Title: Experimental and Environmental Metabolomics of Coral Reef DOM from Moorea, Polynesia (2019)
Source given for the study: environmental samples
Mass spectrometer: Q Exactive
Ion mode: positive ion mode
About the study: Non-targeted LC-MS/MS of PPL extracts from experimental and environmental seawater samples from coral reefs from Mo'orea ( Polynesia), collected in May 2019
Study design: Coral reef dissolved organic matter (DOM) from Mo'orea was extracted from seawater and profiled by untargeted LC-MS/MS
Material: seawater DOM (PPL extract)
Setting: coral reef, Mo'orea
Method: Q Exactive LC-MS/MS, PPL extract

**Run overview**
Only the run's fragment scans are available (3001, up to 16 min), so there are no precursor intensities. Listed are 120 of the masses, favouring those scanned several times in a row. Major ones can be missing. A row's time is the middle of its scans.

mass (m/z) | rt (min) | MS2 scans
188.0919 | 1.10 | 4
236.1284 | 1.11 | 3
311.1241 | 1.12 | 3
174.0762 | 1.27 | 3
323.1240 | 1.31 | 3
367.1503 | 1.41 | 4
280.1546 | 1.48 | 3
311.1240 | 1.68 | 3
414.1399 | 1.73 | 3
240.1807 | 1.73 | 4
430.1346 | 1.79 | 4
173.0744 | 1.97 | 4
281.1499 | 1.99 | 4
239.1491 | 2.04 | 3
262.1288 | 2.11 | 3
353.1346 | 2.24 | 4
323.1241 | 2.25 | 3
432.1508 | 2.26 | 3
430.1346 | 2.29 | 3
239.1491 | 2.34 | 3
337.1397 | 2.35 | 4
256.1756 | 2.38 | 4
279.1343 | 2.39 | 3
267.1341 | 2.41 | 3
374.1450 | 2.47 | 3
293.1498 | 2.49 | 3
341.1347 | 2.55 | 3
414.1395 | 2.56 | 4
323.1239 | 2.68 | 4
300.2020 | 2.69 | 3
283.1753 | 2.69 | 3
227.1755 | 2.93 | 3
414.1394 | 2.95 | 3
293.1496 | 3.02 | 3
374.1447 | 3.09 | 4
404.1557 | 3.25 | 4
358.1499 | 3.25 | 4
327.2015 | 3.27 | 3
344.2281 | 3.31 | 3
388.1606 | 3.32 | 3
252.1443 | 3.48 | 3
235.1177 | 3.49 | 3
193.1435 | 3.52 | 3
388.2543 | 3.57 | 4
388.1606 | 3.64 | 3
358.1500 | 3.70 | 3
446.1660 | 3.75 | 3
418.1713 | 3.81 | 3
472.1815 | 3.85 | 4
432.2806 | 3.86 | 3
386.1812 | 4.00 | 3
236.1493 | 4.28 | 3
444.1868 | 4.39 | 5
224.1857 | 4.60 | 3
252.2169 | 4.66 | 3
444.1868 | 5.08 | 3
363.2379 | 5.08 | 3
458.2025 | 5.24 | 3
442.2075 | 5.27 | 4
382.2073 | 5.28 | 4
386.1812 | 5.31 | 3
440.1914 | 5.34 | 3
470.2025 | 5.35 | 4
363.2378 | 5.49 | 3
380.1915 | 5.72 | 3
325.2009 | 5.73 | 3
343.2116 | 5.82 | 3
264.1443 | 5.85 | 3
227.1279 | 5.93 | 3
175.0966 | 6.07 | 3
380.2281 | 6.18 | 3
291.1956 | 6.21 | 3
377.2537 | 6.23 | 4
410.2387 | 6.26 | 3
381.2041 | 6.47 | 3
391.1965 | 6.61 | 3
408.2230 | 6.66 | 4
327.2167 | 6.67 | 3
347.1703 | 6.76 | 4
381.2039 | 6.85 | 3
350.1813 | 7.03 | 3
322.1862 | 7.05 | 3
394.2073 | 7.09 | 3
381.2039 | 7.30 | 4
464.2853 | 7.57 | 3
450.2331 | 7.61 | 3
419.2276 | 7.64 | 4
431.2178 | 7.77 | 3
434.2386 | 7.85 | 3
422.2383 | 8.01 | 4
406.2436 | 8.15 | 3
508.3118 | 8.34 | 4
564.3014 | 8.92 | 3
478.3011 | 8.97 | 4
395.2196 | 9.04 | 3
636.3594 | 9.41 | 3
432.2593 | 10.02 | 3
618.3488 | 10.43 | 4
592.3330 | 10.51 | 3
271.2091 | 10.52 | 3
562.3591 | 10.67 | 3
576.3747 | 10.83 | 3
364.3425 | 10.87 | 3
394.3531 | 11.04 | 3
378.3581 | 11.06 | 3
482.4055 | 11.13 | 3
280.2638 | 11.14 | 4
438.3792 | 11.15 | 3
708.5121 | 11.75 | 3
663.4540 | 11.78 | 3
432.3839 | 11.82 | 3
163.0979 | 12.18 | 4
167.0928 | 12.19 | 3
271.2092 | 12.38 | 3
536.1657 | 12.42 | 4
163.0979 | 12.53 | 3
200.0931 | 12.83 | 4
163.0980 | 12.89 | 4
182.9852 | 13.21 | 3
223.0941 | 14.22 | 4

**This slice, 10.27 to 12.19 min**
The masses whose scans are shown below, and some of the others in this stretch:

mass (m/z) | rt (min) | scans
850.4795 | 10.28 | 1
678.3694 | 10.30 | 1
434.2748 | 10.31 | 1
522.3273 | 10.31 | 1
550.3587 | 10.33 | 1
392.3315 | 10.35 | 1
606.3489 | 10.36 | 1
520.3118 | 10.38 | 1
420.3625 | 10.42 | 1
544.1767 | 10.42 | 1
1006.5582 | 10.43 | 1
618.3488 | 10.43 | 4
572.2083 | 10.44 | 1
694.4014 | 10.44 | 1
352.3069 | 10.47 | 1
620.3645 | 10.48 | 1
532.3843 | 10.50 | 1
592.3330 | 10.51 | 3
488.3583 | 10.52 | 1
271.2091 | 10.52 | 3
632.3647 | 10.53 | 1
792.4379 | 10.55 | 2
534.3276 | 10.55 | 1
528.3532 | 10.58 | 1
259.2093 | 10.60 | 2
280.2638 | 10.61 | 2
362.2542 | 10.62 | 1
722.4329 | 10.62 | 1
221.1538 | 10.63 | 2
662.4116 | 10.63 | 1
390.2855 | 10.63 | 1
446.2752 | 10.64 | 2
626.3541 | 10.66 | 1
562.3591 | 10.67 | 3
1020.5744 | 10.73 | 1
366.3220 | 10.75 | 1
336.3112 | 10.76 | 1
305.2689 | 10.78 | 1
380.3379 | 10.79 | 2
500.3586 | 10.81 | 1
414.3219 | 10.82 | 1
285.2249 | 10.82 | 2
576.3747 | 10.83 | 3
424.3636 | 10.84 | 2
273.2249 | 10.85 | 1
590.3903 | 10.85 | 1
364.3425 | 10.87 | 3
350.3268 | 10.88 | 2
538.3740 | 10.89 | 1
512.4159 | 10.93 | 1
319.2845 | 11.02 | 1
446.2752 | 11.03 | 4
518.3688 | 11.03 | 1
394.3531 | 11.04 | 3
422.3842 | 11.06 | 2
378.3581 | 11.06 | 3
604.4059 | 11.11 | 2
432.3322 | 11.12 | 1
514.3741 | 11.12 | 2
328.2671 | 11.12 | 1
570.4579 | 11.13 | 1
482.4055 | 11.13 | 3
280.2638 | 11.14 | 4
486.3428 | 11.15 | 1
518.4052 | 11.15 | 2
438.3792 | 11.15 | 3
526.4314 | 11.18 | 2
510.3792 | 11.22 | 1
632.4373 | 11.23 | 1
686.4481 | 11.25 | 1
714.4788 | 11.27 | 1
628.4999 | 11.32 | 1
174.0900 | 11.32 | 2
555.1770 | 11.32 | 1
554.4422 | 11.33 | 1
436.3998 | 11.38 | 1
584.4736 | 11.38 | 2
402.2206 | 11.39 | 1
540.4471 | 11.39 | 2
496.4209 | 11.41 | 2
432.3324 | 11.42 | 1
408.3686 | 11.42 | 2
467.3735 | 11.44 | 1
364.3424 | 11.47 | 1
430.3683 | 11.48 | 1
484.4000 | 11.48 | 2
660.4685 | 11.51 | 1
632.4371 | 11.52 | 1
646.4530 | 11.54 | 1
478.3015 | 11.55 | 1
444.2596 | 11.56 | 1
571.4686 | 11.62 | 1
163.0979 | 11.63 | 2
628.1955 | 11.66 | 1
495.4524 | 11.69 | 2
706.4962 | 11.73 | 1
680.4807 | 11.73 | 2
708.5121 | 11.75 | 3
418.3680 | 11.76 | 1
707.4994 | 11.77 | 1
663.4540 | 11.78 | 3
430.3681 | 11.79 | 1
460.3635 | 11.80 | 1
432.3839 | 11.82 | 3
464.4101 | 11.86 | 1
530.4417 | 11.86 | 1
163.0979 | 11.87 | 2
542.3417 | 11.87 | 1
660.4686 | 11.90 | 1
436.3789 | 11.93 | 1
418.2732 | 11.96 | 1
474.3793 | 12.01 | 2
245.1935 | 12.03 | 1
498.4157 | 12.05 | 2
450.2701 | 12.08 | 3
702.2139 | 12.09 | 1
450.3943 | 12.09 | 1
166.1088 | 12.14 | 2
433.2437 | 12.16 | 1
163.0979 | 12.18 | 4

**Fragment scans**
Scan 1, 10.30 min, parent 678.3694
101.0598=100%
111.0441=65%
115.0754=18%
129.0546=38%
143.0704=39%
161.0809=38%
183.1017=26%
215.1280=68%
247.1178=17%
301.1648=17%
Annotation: Best ion formula, uncertain: C32H56NO14+.
Annotated peaks: 101.0598 C5H9O2+ | 111.0441 C6H7O2+ | 115.0754 C6H11O2+ | 143.0704 C7H11O3+ | 161.0809 C7H13O4+ | 183.1017 C10H15O3+ | 215.1280 C11H19O4+ | 247.1178 C11H19O6+ | 301.1648 C15H25O6+

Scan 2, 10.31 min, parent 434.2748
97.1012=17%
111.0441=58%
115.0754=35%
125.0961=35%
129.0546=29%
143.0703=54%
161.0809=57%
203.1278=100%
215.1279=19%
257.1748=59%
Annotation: Ion C21H40NO8+, likely [M+NH4]+ of C21H36O8; structure open. Class: Fatty Acyls.
Annotated peaks: 97.1012 C7H13+ | 111.0441 C6H7O2+ | 115.0754 C6H11O2+ | 125.0961 C8H13O+ | 143.0703 C7H11O3+ | 161.0809 C7H13O4+ | 203.1278 C10H19O4+ | 215.1279 C11H19O4+ | 257.1748 C14H25O4+

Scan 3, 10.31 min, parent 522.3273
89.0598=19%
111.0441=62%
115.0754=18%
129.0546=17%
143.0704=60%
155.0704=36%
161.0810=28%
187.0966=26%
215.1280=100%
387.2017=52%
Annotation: Ion C25H48NO10+, likely [M+NH4]+ of C25H44O10; structure open. Class: Carboxylic acids and derivatives.
Annotated peaks: 89.0598 C4H9O2+ | 111.0441 C6H7O2+ | 115.0754 C6H11O2+ | 143.0704 C7H11O3+ | 155.0704 C8H11O3+ | 161.0810 C7H13O4+ | 187.0966 C9H15O4+ | 215.1280 C11H19O4+

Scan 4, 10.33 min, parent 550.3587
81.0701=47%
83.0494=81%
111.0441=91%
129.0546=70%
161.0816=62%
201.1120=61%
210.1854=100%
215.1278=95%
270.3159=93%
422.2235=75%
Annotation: Best ion formula, uncertain: C27H52NO10+.
Annotated peaks: 81.0701 C6H9+ | 83.0494 C5H7O+ | 111.0441 C6H7O2+ | 161.0816 C7H13O4+ | 201.1120 C10H17O4+ | 210.1854 C13H24NO+ | 215.1278 C11H19O4+ | 270.3159 C18H40N+

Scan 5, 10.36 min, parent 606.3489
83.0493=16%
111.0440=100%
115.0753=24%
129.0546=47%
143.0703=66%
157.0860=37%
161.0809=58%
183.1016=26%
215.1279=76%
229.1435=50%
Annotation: Ion C29H52NO12+, likely [M+NH4]+ of C29H48O12; structure open. Class: Carboxylic acids and derivatives.
Annotated peaks: 83.0493 C5H7O+ | 111.0440 C6H7O2+ | 115.0753 C6H11O2+ | 143.0703 C7H11O3+ | 157.0860 C8H13O3+ | 161.0809 C7H13O4+ | 183.1016 C10H15O3+ | 215.1279 C11H19O4+ | 229.1435 C12H21O4+

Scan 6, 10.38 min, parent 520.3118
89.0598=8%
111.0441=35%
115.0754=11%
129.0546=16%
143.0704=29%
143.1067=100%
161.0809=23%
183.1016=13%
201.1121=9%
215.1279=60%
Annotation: Ion C25H46NO10+, likely [M+NH4]+ of C25H42O10; structure open.
Annotated peaks: 89.0598 C4H9O2+ | 111.0441 C6H7O2+ | 115.0754 C6H11O2+ | 143.0704 C7H11O3+ | 143.1067 C8H15O2+ | 161.0809 C7H13O4+ | 183.1016 C10H15O3+ | 201.1121 C10H17O4+ | 215.1279 C11H19O4+

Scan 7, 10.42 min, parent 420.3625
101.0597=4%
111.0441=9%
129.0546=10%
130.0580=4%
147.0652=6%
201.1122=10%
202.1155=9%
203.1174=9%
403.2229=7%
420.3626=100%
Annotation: Small ions: 111.0441 C6H7O2+, 101.0597 C5H9O2+.

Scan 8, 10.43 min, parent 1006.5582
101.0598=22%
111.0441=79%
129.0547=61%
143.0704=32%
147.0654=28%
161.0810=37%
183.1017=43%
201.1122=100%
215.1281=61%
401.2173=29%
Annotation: Ion C49H84NO20+, likely [M+NH4]+ of C49H80O20; structure open.
Annotated peaks: 101.0598 C5H9O2+ | 111.0441 C6H7O2+ | 143.0704 C7H11O3+ | 161.0810 C7H13O4+ | 183.1017 C10H15O3+ | 201.1122 C10H17O4+ | 215.1281 C11H19O4+ | 401.2173 C20H33O8+

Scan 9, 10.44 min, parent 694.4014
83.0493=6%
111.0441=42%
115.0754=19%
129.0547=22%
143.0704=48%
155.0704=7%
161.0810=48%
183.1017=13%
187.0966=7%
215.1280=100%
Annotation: Ion C33H60NO14+, likely [M+NH4]+ of C33H56O14; structure open. Class: Carboxylic acids and derivatives.
Annotated peaks: 83.0493 C5H7O+ | 111.0441 C6H7O2+ | 115.0754 C6H11O2+ | 143.0704 C7H11O3+ | 155.0704 C8H11O3+ | 161.0810 C7H13O4+ | 183.1017 C10H15O3+ | 187.0966 C9H15O4+ | 215.1280 C11H19O4+

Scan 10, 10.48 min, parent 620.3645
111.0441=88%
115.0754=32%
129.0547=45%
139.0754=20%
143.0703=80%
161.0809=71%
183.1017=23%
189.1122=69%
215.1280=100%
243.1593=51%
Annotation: Ion C30H54NO12+, likely [M+NH4]+ of C30H50O12; structure open.
Annotated peaks: 111.0441 C6H7O2+ | 115.0754 C6H11O2+ | 139.0754 C8H11O2+ | 143.0703 C7H11O3+ | 161.0809 C7H13O4+ | 183.1017 C10H15O3+ | 189.1122 C9H17O4+ | 215.1280 C11H19O4+ | 243.1593 C13H23O4+

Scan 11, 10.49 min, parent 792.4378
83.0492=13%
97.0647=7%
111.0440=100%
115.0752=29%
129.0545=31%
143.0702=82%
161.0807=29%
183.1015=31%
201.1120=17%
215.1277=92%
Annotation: Ion C38H66NO16+, likely [M+NH4]+ of C38H62O16; structure open. Class: Carboxylic acids and derivatives.
Annotated peaks: 83.0492 C5H7O+ | 97.0647 C6H9O+ | 111.0440 C6H7O2+ | 115.0752 C6H11O2+ | 143.0702 C7H11O3+ | 161.0807 C7H13O4+ | 183.1015 C10H15O3+ | 201.1120 C10H17O4+ | 215.1277 C11H19O4+

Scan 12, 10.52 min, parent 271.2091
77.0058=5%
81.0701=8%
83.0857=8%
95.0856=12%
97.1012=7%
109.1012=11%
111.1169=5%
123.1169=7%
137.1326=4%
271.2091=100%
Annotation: Ion C16H31OS+, likely [M+H]+ of C16H30OS; structure open.
Annotated peaks: 77.0058 C2H5OS+ | 81.0701 C6H9+ | 83.0857 C6H11+ | 95.0856 C7H11+ | 97.1012 C7H13+ | 109.1012 C8H13+ | 111.1169 C8H15+ | 123.1169 C9H15+ | 137.1326 C10H17+ | 271.2091 C16H31OS+ precursor

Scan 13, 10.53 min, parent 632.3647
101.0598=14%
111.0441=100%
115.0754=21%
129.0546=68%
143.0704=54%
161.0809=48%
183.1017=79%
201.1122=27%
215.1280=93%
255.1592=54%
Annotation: Ion C31H54NO12+, likely [M+NH4]+ of C31H50O12; structure open.
Annotated peaks: 101.0598 C5H9O2+ | 111.0441 C6H7O2+ | 115.0754 C6H11O2+ | 143.0704 C7H11O3+ | 161.0809 C7H13O4+ | 183.1017 C10H15O3+ | 201.1122 C10H17O4+ | 215.1280 C11H19O4+ | 255.1592 C14H23O4+

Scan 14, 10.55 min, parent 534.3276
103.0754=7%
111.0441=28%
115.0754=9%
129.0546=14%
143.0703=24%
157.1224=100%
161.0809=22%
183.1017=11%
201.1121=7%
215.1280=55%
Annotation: Ion C26H48NO10+, likely [M+NH4]+ of C26H44O10; structure open.
Annotated peaks: 103.0754 C5H11O2+ | 111.0441 C6H7O2+ | 115.0754 C6H11O2+ | 143.0703 C7H11O3+ | 157.1224 C9H17O2+ | 161.0809 C7H13O4+ | 183.1017 C10H15O3+ | 201.1121 C10H17O4+ | 215.1280 C11H19O4+

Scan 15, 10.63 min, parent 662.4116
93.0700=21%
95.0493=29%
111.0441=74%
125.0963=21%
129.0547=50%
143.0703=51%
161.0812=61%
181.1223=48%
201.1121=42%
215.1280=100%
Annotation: Ion C33H60NO12+, likely [M+NH4]+ of C33H56O12; structure open.
Annotated peaks: 93.0700 C7H9+ | 95.0493 C6H7O+ | 111.0441 C6H7O2+ | 125.0963 C8H13O+ | 143.0703 C7H11O3+ | 161.0812 C7H13O4+ | 181.1223 C11H17O2+ | 201.1121 C10H17O4+ | 215.1280 C11H19O4+

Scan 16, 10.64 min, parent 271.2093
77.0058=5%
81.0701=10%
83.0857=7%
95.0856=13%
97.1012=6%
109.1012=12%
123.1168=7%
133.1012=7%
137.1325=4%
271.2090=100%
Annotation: Ion C16H31OS+, likely [M+H]+ of C16H30OS; structure open.
Annotated peaks: 77.0058 C2H5OS+ | 81.0701 C6H9+ | 83.0857 C6H11+ | 95.0856 C7H11+ | 97.1012 C7H13+ | 109.1012 C8H13+ | 123.1168 C9H15+ | 133.1012 C10H13+ | 137.1325 C10H17+ | 271.2090 C16H31OS+ precursor

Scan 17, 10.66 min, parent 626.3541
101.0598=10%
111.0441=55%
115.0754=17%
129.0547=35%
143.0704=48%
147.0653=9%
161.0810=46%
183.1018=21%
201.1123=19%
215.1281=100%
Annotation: Best ion formula, uncertain: C32H52NO11+.
Annotated peaks: 101.0598 C5H9O2+ | 111.0441 C6H7O2+ | 115.0754 C6H11O2+ | 143.0704 C7H11O3+ | 161.0810 C7H13O4+ | 183.1018 C10H15O3+ | 201.1123 C10H17O4+ | 215.1281 C11H19O4+

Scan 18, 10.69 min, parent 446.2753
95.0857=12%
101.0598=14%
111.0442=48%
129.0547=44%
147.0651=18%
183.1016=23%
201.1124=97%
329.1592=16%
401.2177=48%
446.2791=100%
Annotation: Best ion formula, uncertain: C22H40NO8+.
Annotated peaks: 95.0857 C7H11+ | 101.0598 C5H9O2+ | 111.0442 C6H7O2+ | 183.1016 C10H15O3+ | 201.1124 C10H17O4+ | 329.1592 C16H25O7+ | 401.2177 C20H33O8+ (loss of C2H7N) | 446.2791 C22H40NO8+ precursor

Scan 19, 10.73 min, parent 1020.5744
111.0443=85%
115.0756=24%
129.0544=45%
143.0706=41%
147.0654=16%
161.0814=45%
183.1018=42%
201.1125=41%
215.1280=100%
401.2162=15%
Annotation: Small ions: 161.0814 C7H13O4+, 143.0706 C7H11O3+, 115.0756 C6H11O2+, 111.0443 C6H7O2+.

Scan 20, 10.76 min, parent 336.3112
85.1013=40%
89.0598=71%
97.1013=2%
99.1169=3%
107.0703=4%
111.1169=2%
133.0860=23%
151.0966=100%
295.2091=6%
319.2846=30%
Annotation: Likely Triethylene Glycol Monododecyl Ether, CCCCCCCCCCCCOCCOCCOCCO or a close isomer (C18H38O4, [M+NH4]+). Class: Organooxygen compounds.
Annotated peaks: 85.1013 C6H13+ | 107.0703 C4H11O3+ | 151.0966 C6H15O4+ | 319.2846 C18H39O4+ (loss of NH3)

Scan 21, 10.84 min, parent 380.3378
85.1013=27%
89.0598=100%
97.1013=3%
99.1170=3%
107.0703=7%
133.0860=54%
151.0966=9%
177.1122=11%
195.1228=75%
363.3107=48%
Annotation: Losses from the precursor: NH3 to 363.3107. Small ions: 151.0966 C6H15O4+, 133.0860 C6H13O3+, 107.0703 C4H11O3+, 89.0598 C4H9O2+, 85.1013 C6H13+.

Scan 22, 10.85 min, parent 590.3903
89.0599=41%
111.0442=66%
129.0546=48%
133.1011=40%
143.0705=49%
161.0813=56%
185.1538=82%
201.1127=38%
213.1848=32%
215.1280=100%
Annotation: Best ion formula, uncertain: C30H56NO10+.
Annotated peaks: 89.0599 C4H9O2+ | 111.0442 C6H7O2+ | 133.1011 C10H13+ | 143.0705 C7H11O3+ | 161.0813 C7H13O4+ | 185.1538 C11H21O2+ | 201.1127 C10H17O4+ | 213.1848 C13H25O2+ | 215.1280 C11H19O4+

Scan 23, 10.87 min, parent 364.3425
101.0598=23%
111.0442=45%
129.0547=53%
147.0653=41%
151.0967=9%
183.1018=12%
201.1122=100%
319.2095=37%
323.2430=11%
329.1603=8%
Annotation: Best ion formula, uncertain: C20H46NO4+.

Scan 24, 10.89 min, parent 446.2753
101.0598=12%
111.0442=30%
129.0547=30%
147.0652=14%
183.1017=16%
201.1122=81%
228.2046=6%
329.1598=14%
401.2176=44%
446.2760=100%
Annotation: Best ion formula, uncertain: C22H40NO8+.
Annotated peaks: 101.0598 C5H9O2+ | 111.0442 C6H7O2+ | 183.1017 C10H15O3+ | 201.1122 C10H17O4+ | 329.1598 C16H25O7+ | 401.2176 C20H33O8+ (loss of C2H7N) | 446.2760 C22H40NO8+ precursor

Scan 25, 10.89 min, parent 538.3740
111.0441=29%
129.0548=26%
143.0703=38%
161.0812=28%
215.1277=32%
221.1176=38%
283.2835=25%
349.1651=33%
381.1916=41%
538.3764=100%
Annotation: Candidate ion formulas, none certain: C30H52NO7+ 0.81. Assuming C30H52NO7+: assigned ions: 381.1916 C20H29O7+, 221.1176 C13H17O3+, 215.1277 C11H19O4+, 161.0812 C7H13O4+, 143.0703 C7H11O3+, 111.0441 C6H7O2+.

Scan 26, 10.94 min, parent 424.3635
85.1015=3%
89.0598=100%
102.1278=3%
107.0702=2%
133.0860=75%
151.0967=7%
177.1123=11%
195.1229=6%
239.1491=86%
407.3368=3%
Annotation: Likely Laureth-5, CCCCCCCCCCCCOCCOCCOCCOCCOCCO or a close isomer (C22H46O6, [M+NH4]+). Class: Organooxygen compounds.
Annotated peaks: 151.0967 C6H15O4+ | 195.1229 C8H19O5+ | 239.1491 C10H23O6+
Chance of each structure for C22H46O6 [M+NH4]+: Laureth-5, CCCCCCCCCCCCOCCOCCOCCOCCOCCO: 0.49 | CCCCCCCCCCC(C)OCCOCCOCCOCCOCCO: 0.17 | CCCCCCCCCC(CC)OCCOCCOCCOCCOCCO: 0.09 | CCCCCCCC(CCCC)OCCOCCOCCOCCOCCO: 0.04 | other: 0.21

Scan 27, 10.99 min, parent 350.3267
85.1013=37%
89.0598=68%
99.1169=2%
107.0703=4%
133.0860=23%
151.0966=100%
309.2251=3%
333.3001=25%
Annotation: Tentatively 2-[2-(2-tridecoxyethoxy)ethoxy]ethanol, CCCCCCCCCCCCCOCCOCCOCCO or a related isomer (C19H40O4, [M+NH4]+).
Annotated peaks: 85.1013 C6H13+ | 151.0966 C6H15O4+ | 333.3001 C19H41O4+ (loss of NH3)

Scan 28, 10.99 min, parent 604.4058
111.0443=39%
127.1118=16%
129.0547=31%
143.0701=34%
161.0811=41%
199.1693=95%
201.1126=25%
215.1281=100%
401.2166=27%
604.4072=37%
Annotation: Ion C31H58NO10+, likely [M+NH4]+ of C31H54O10; structure open.
Annotated peaks: 111.0443 C6H7O2+ | 127.1118 C8H15O+ | 143.0701 C7H11O3+ | 161.0811 C7H13O4+ | 199.1693 C12H23O2+ | 201.1126 C10H17O4+ | 215.1281 C11H19O4+ | 401.2166 C20H33O8+ | 604.4072 C31H58NO10+ precursor

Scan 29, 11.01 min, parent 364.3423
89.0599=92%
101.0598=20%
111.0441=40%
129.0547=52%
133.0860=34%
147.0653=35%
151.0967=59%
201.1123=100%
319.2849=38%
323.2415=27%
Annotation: Best ion formula, uncertain: C20H46NO4+.

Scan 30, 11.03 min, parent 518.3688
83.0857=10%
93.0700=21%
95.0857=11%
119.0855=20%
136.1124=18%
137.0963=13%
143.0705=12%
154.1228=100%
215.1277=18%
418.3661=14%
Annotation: Best ion formula, uncertain: C27H52NO8+. Another ion of the same compound would help confirm this.
Annotated peaks: 83.0857 C6H11+ | 93.0700 C7H9+ | 95.0857 C7H11+ | 119.0855 C9H11+ | 136.1124 C9H14N+ | 137.0963 C9H13O+ | 143.0705 C7H11O3+ | 154.1228 C9H16NO+ | 215.1277 C11H19O4+

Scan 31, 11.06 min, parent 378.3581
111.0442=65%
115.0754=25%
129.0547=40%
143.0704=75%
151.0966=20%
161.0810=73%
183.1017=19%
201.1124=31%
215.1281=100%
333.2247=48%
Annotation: Best ion formula, uncertain: C21H48NO4+.

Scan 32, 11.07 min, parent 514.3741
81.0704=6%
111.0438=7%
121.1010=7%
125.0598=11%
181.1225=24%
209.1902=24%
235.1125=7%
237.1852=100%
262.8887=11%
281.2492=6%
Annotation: Best ion formula, uncertain: C28H52NO7+.
Annotated peaks: 81.0704 C6H9+ | 111.0438 C6H7O2+ | 121.1010 C9H13+ | 125.0598 C7H9O2+ | 181.1225 C11H17O2+ | 209.1902 C14H25O+ | 235.1125 C17H15O+ | 237.1852 C15H25O2+

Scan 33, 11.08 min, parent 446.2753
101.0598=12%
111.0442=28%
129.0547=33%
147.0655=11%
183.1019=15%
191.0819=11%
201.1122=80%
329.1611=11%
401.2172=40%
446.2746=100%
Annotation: Best ion formula, uncertain: C22H40NO8+.
Annotated peaks: 101.0598 C5H9O2+ | 111.0442 C6H7O2+ | 183.1019 C10H15O3+ | 201.1122 C10H17O4+ | 401.2172 C20H33O8+ (loss of C2H7N) | 446.2746 C22H40NO8+ precursor

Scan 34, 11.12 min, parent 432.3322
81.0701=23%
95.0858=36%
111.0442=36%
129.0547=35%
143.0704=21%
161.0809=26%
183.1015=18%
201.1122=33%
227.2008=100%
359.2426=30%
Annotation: Best ion formula, uncertain: C23H46NO6+.
Annotated peaks: 81.0701 C6H9+ | 95.0858 C7H11+ | 111.0442 C6H7O2+ | 143.0704 C7H11O3+ | 161.0809 C7H13O4+ | 183.1015 C10H15O3+ | 201.1122 C10H17O4+ | 227.2008 C14H27O2+ | 359.2426 C19H35O6+ (loss of C4H11N)

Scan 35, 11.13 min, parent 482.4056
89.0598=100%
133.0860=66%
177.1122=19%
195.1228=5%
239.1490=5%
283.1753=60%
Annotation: Ion C25H56NO7+, likely [M+NH4]+ of C25H52O7; structure open. Class: Organooxygen compounds.
Annotated peaks: 195.1228 C8H19O5+ | 239.1490 C10H23O6+ | 283.1753 C12H27O7+
Chance of each structure for C25H52O7 [M+NH4]+: CCCCCCCCCCCCCOCCOCCOCCOCCOCCOCCO: 0.27 | CCCCCCCCCCCC(C)OCCOCCOCCOCCOCCOCCO (in silico): 0.08 | other: 0.65

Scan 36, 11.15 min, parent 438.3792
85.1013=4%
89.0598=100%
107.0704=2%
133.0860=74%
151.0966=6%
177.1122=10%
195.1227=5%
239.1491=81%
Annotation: Ion C23H52NO6+, likely [M+NH4]+ of C23H48O6; structure open. Class: Organooxygen compounds.
Annotated peaks: 151.0966 C6H15O4+ | 195.1227 C8H19O5+ | 239.1491 C10H23O6+
Chance of each structure for C23H48O6 [M+NH4]+: 2-[2-[2-[2-(2-tridecoxyethoxy)ethoxy]ethoxy]ethoxy]ethanol, CCCCCCCCCCCCCOCCOCCOCCOCCOCCO: 0.20 | CCCCCCCCCCCC(C)OCCOCCOCCOCCOCCO (in silico): 0.11 | other: 0.69

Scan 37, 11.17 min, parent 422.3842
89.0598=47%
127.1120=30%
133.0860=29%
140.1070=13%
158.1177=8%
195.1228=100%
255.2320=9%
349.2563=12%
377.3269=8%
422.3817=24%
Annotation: Tentatively 2-[2-[2-(2-pentadecoxyethoxy)ethoxy]ethoxy]ethanol, CCCCCCCCCCCCCCCOCCOCCOCCOCCO or a related isomer (C23H48O5, [M+NH4]+).
Annotated peaks: 127.1120 C8H15O+ | 158.1177 C8H16NO2+ | 195.1228 C8H19O5+ | 377.3269 C21H45O5+ (loss of C2H7N) | 422.3817 C23H52NO5+ precursor

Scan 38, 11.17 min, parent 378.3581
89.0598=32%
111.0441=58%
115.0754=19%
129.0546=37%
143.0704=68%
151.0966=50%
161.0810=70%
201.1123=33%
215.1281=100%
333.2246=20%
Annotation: Best ion formula, uncertain: C21H48NO4+.

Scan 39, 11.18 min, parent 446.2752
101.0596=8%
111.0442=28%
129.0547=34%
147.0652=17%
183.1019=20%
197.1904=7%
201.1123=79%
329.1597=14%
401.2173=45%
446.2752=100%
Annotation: Best ion formula, uncertain: C22H40NO8+.
Annotated peaks: 101.0596 C5H9O2+ | 111.0442 C6H7O2+ | 183.1019 C10H15O3+ | 197.1904 C13H25O+ | 201.1123 C10H17O4+ | 329.1597 C16H25O7+ | 401.2173 C20H33O8+ (loss of C2H7N) | 446.2752 C22H40NO8+ precursor

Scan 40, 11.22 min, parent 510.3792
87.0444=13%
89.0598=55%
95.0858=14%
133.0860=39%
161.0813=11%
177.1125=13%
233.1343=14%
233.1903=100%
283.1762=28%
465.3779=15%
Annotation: Best ion formula, uncertain: C29H52NO6+.
Annotated peaks: 87.0444 C4H7O2+ | 95.0858 C7H11+ | 161.0813 C7H13O4+ | 233.1903 C16H25O+

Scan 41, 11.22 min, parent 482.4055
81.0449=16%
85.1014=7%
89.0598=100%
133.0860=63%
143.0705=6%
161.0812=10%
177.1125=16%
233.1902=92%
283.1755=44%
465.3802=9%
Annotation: Best ion formula, uncertain: C25H56NO7+.
Annotated peaks: 85.1014 C6H13+ | 143.0705 C7H11O3+ | 161.0812 C7H13O4+ | 233.1902 C16H25O+ | 283.1755 C12H27O7+ | 465.3802 C25H53O7+ (loss of NH3)

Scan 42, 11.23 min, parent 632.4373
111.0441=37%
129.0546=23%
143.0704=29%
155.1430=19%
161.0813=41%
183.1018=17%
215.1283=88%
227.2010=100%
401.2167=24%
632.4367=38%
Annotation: Best ion formula, uncertain: C33H62NO10+.
Annotated peaks: 111.0441 C6H7O2+ | 143.0704 C7H11O3+ | 155.1430 C10H19O+ | 161.0813 C7H13O4+ | 183.1018 C10H15O3+ | 215.1283 C11H19O4+ | 227.2010 C14H27O2+ | 401.2167 C20H33O8+ | 632.4367 C33H62NO10+ precursor

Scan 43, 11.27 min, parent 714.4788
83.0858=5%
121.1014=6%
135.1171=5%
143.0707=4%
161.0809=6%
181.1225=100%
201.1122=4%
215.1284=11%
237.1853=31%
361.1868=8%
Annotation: Candidate ion formulas, none certain: C38H68NO11+ 0.79. Assuming C38H68NO11+: fragments: 361.1868 C17H29O8+, 237.1853 C15H25O2+, 215.1284 C11H19O4+, 201.1122 C10H17O4+, 181.1225 C11H17O2+, 161.0809 C7H13O4+, 143.0707 C7H11O3+, 135.1171 C10H15+, 121.1014 C9H13+, 83.0858 C6H11+.

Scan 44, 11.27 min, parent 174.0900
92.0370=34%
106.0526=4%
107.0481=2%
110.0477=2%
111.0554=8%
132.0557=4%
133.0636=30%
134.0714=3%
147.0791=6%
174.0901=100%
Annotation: Small ions: 134.0714 C7H8N3+, 132.0557 C7H6N3+.

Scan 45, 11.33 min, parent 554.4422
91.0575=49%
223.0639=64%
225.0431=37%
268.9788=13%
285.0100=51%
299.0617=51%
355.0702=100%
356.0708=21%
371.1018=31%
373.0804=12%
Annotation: Reads as siloxane background ion.

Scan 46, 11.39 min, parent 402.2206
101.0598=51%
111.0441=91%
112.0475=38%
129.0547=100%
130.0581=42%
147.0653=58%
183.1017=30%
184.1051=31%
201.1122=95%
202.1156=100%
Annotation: Likely (AA-BD)2 cylic, O=C1CCCCC(=O)OCCCCOC(=O)CCCCC(=O)OCCCCO1 (C20H32O8, [M+H]+). The selected precursor is its M+1 isotope peak.

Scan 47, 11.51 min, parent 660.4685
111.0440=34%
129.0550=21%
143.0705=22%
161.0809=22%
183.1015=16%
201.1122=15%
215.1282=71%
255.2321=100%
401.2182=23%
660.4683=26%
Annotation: Best ion formula, uncertain: C35H66NO10+.
Annotated peaks: 111.0440 C6H7O2+ | 143.0705 C7H11O3+ | 161.0809 C7H13O4+ | 183.1015 C10H15O3+ | 201.1122 C10H17O4+ | 215.1282 C11H19O4+ | 255.2321 C16H31O2+ | 401.2182 C20H33O8+ | 660.4683 C35H66NO10+ precursor

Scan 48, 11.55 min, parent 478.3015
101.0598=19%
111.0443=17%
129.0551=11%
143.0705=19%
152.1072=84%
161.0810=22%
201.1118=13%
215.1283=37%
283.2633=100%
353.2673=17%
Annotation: Best ion formula, uncertain: C23H44NO9+. The call may need more than this one scan.
Annotated peaks: 101.0598 C5H9O2+ | 111.0443 C6H7O2+ | 143.0705 C7H11O3+ | 152.1072 C9H14NO+ | 161.0810 C7H13O4+ | 201.1118 C10H17O4+ | 215.1283 C11H19O4+ | 283.2633 C18H35O2+

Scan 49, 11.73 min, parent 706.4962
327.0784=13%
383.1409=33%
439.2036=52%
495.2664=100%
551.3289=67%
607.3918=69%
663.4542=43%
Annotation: Candidate ion formulas, none certain: C44H69NO4P+ 0.16.

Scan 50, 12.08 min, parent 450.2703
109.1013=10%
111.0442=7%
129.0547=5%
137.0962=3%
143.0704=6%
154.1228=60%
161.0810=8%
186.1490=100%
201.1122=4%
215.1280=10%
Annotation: Best ion formula, uncertain: C21H40NO9+. This scan alone may not settle the call.
Annotated peaks: 109.1013 C8H13+ | 111.0442 C6H7O2+ | 143.0704 C7H11O3+ | 154.1228 C9H16NO+ | 161.0810 C7H13O4+ | 186.1490 C10H20NO2+ | 201.1122 C10H17O4+ | 215.1280 C11H19O4+

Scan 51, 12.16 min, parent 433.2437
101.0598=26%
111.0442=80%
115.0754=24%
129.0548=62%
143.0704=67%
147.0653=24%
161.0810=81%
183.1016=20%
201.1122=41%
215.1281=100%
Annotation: Ion C21H37O9+, likely [M+H]+ of C21H36O9; structure open.
Annotated peaks: 101.0598 C5H9O2+ | 111.0442 C6H7O2+ | 115.0754 C6H11O2+ | 143.0704 C7H11O3+ | 161.0810 C7H13O4+ | 183.1016 C10H15O3+ | 201.1122 C10H17O4+ | 215.1281 C11H19O4+

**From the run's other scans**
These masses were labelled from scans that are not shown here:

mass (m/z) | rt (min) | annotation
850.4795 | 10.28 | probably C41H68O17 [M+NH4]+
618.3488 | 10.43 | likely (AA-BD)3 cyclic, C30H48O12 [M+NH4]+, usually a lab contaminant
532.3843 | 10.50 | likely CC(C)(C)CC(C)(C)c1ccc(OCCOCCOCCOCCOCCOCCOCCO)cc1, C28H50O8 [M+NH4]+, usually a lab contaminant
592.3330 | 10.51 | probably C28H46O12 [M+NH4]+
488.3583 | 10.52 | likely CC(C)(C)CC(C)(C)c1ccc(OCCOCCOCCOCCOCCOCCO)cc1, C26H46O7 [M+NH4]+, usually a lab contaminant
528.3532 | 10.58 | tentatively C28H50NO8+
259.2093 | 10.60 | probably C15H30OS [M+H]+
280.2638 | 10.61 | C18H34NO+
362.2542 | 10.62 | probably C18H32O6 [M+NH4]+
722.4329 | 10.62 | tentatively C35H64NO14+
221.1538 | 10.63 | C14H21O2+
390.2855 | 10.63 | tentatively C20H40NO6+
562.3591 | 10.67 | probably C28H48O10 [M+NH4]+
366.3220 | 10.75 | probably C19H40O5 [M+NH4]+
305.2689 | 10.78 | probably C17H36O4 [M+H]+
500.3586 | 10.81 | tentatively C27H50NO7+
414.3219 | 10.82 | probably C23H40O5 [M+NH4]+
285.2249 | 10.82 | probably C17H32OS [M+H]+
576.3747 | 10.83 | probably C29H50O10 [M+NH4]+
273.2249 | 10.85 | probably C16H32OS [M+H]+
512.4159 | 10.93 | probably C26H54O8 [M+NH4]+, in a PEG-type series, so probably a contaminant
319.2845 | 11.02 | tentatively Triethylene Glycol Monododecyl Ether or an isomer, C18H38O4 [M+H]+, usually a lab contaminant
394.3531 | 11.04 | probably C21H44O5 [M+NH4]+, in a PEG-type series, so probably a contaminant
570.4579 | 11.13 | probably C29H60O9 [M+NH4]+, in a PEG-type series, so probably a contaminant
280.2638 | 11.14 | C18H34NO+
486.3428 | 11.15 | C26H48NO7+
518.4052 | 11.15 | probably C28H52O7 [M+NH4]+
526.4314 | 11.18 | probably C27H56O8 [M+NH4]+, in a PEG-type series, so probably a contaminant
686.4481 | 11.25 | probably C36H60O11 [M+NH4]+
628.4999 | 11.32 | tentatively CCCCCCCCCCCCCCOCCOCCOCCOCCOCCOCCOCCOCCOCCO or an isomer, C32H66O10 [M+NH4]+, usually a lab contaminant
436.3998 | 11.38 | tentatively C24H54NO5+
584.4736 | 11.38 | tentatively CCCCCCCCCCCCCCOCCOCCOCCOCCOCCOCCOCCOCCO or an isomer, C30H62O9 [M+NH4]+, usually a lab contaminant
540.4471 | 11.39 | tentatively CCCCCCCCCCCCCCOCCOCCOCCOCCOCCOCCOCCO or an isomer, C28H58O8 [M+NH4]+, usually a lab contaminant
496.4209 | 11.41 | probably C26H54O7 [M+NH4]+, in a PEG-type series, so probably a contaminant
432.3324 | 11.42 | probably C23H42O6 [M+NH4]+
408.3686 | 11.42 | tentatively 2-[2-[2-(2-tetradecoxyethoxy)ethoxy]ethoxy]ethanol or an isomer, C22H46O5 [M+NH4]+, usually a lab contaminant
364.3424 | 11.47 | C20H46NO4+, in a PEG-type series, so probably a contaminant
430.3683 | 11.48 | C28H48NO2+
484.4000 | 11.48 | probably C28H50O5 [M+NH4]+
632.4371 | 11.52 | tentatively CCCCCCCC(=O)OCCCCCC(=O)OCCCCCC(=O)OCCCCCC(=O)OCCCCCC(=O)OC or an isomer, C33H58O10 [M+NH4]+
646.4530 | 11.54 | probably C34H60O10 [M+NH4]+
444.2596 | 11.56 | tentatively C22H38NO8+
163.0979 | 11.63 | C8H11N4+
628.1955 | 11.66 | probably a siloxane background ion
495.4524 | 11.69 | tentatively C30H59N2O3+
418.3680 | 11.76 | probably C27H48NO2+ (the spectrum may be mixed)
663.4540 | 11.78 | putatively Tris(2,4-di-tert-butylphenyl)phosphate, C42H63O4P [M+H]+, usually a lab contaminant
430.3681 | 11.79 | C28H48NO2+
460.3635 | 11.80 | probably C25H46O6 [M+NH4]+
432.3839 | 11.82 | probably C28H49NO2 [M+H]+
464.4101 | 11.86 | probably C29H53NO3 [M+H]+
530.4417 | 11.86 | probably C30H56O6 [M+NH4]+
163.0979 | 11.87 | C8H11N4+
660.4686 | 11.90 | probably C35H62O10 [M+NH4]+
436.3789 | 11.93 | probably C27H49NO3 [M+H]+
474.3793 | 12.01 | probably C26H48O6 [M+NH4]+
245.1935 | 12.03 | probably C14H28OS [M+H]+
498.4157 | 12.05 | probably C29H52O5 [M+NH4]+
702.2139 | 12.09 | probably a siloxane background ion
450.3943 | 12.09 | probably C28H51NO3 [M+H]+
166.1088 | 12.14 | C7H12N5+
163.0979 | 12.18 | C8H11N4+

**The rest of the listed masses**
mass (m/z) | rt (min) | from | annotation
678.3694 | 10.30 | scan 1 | tentatively C32H56NO14+
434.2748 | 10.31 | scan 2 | probably C21H36O8 [M+NH4]+
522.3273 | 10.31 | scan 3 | probably C25H44O10 [M+NH4]+
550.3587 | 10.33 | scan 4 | tentatively C27H52NO10+
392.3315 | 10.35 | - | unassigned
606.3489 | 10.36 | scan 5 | probably C29H48O12 [M+NH4]+
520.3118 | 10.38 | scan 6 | probably C25H42O10 [M+NH4]+
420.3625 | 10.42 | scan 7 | unassigned
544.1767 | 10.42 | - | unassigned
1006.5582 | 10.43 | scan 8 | probably C49H80O20 [M+NH4]+
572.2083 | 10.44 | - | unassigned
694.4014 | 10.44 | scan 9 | probably C33H56O14 [M+NH4]+
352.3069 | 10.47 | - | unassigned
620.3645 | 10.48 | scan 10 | probably C30H50O12 [M+NH4]+
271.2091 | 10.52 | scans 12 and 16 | probably C16H30OS [M+H]+
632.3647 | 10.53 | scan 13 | probably C31H50O12 [M+NH4]+
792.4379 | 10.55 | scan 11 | probably C38H62O16 [M+NH4]+
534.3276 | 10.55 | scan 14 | probably C26H44O10 [M+NH4]+
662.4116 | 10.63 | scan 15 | probably C33H56O12 [M+NH4]+
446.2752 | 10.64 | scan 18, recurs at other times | tentatively C22H40NO8+ (perhaps background, or a peak's tail)
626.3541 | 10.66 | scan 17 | tentatively C32H52NO11+
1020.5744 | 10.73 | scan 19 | unassigned
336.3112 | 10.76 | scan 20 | likely Triethylene Glycol Monododecyl Ether or an isomer, C18H38O4 [M+NH4]+, usually a lab contaminant
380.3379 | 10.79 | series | probably a PEG-type polymer or detergent, one of a series 44.026 Da apart in neutral mass
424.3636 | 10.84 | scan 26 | likely Laureth-5 or an isomer, C22H46O6 [M+NH4]+, usually a lab contaminant
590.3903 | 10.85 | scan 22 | tentatively C30H56NO10+
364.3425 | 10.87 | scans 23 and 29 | tentatively C20H46NO4+, in a PEG-type series, so probably a contaminant
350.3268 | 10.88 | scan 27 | tentatively 2-[2-(2-tridecoxyethoxy)ethoxy]ethanol or an isomer, C19H40O4 [M+NH4]+, usually a lab contaminant
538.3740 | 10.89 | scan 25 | unassigned
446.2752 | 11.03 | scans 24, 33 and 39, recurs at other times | tentatively C22H40NO8+ (perhaps background, or a peak's tail)
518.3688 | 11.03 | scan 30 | tentatively C27H52NO8+
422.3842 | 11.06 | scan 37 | tentatively 2-[2-[2-(2-pentadecoxyethoxy)ethoxy]ethoxy]ethanol or an isomer, C23H48O5 [M+NH4]+, usually a lab contaminant
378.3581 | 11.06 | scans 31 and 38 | tentatively C21H48NO4+
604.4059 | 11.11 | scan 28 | probably C31H54O10 [M+NH4]+
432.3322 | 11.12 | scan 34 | tentatively C23H46NO6+
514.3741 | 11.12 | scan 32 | tentatively C28H52NO7+
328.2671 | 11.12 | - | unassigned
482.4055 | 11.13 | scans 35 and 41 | probably C25H52O7 [M+NH4]+, in a PEG-type series, so probably a contaminant
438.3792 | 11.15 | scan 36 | probably C23H48O6 [M+NH4]+, in a PEG-type series, so probably a contaminant
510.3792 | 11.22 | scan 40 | tentatively C29H52NO6+
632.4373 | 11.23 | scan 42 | tentatively C33H62NO10+
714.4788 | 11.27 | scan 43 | unassigned
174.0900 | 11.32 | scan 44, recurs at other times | unassigned (perhaps background, or a peak's tail)
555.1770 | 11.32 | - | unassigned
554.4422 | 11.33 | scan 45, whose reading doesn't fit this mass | unassigned
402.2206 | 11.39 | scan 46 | perhaps an isotope peak of C20H33O8+
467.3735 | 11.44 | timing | probably [M+H]+ of the molecule that gives 484.4000 (C28H50O5)
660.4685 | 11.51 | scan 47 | tentatively C35H66NO10+
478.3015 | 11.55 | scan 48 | tentatively C23H44NO9+
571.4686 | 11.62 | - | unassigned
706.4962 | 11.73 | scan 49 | unassigned
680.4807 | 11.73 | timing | probably [M+NH4]+ of the molecule that gives 663.4540 (putatively Tris(2,4-di-tert-butylphenyl)phosphate), usually a lab contaminant
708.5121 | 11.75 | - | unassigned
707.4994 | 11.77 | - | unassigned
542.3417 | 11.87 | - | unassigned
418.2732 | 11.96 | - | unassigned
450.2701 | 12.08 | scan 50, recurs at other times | tentatively C21H40NO9+ (perhaps background, or a peak's tail)
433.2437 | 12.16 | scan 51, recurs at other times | probably C21H36O9 [M+H]+ (perhaps background, or a peak's tail)

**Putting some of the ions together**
- At 11.48 min, 2 masses probably come from one molecule, C28H50O5: 484.4000 [M+NH4]+ and 467.3735 [M+H]+.
- At 11.78 min, 2 masses probably come from one molecule, putatively Tris(2,4-di-tert-butylphenyl)phosphate (C42H63O4P), usually a lab contaminant: 663.4540 [M+H]+ and 680.4807 [M+NH4]+.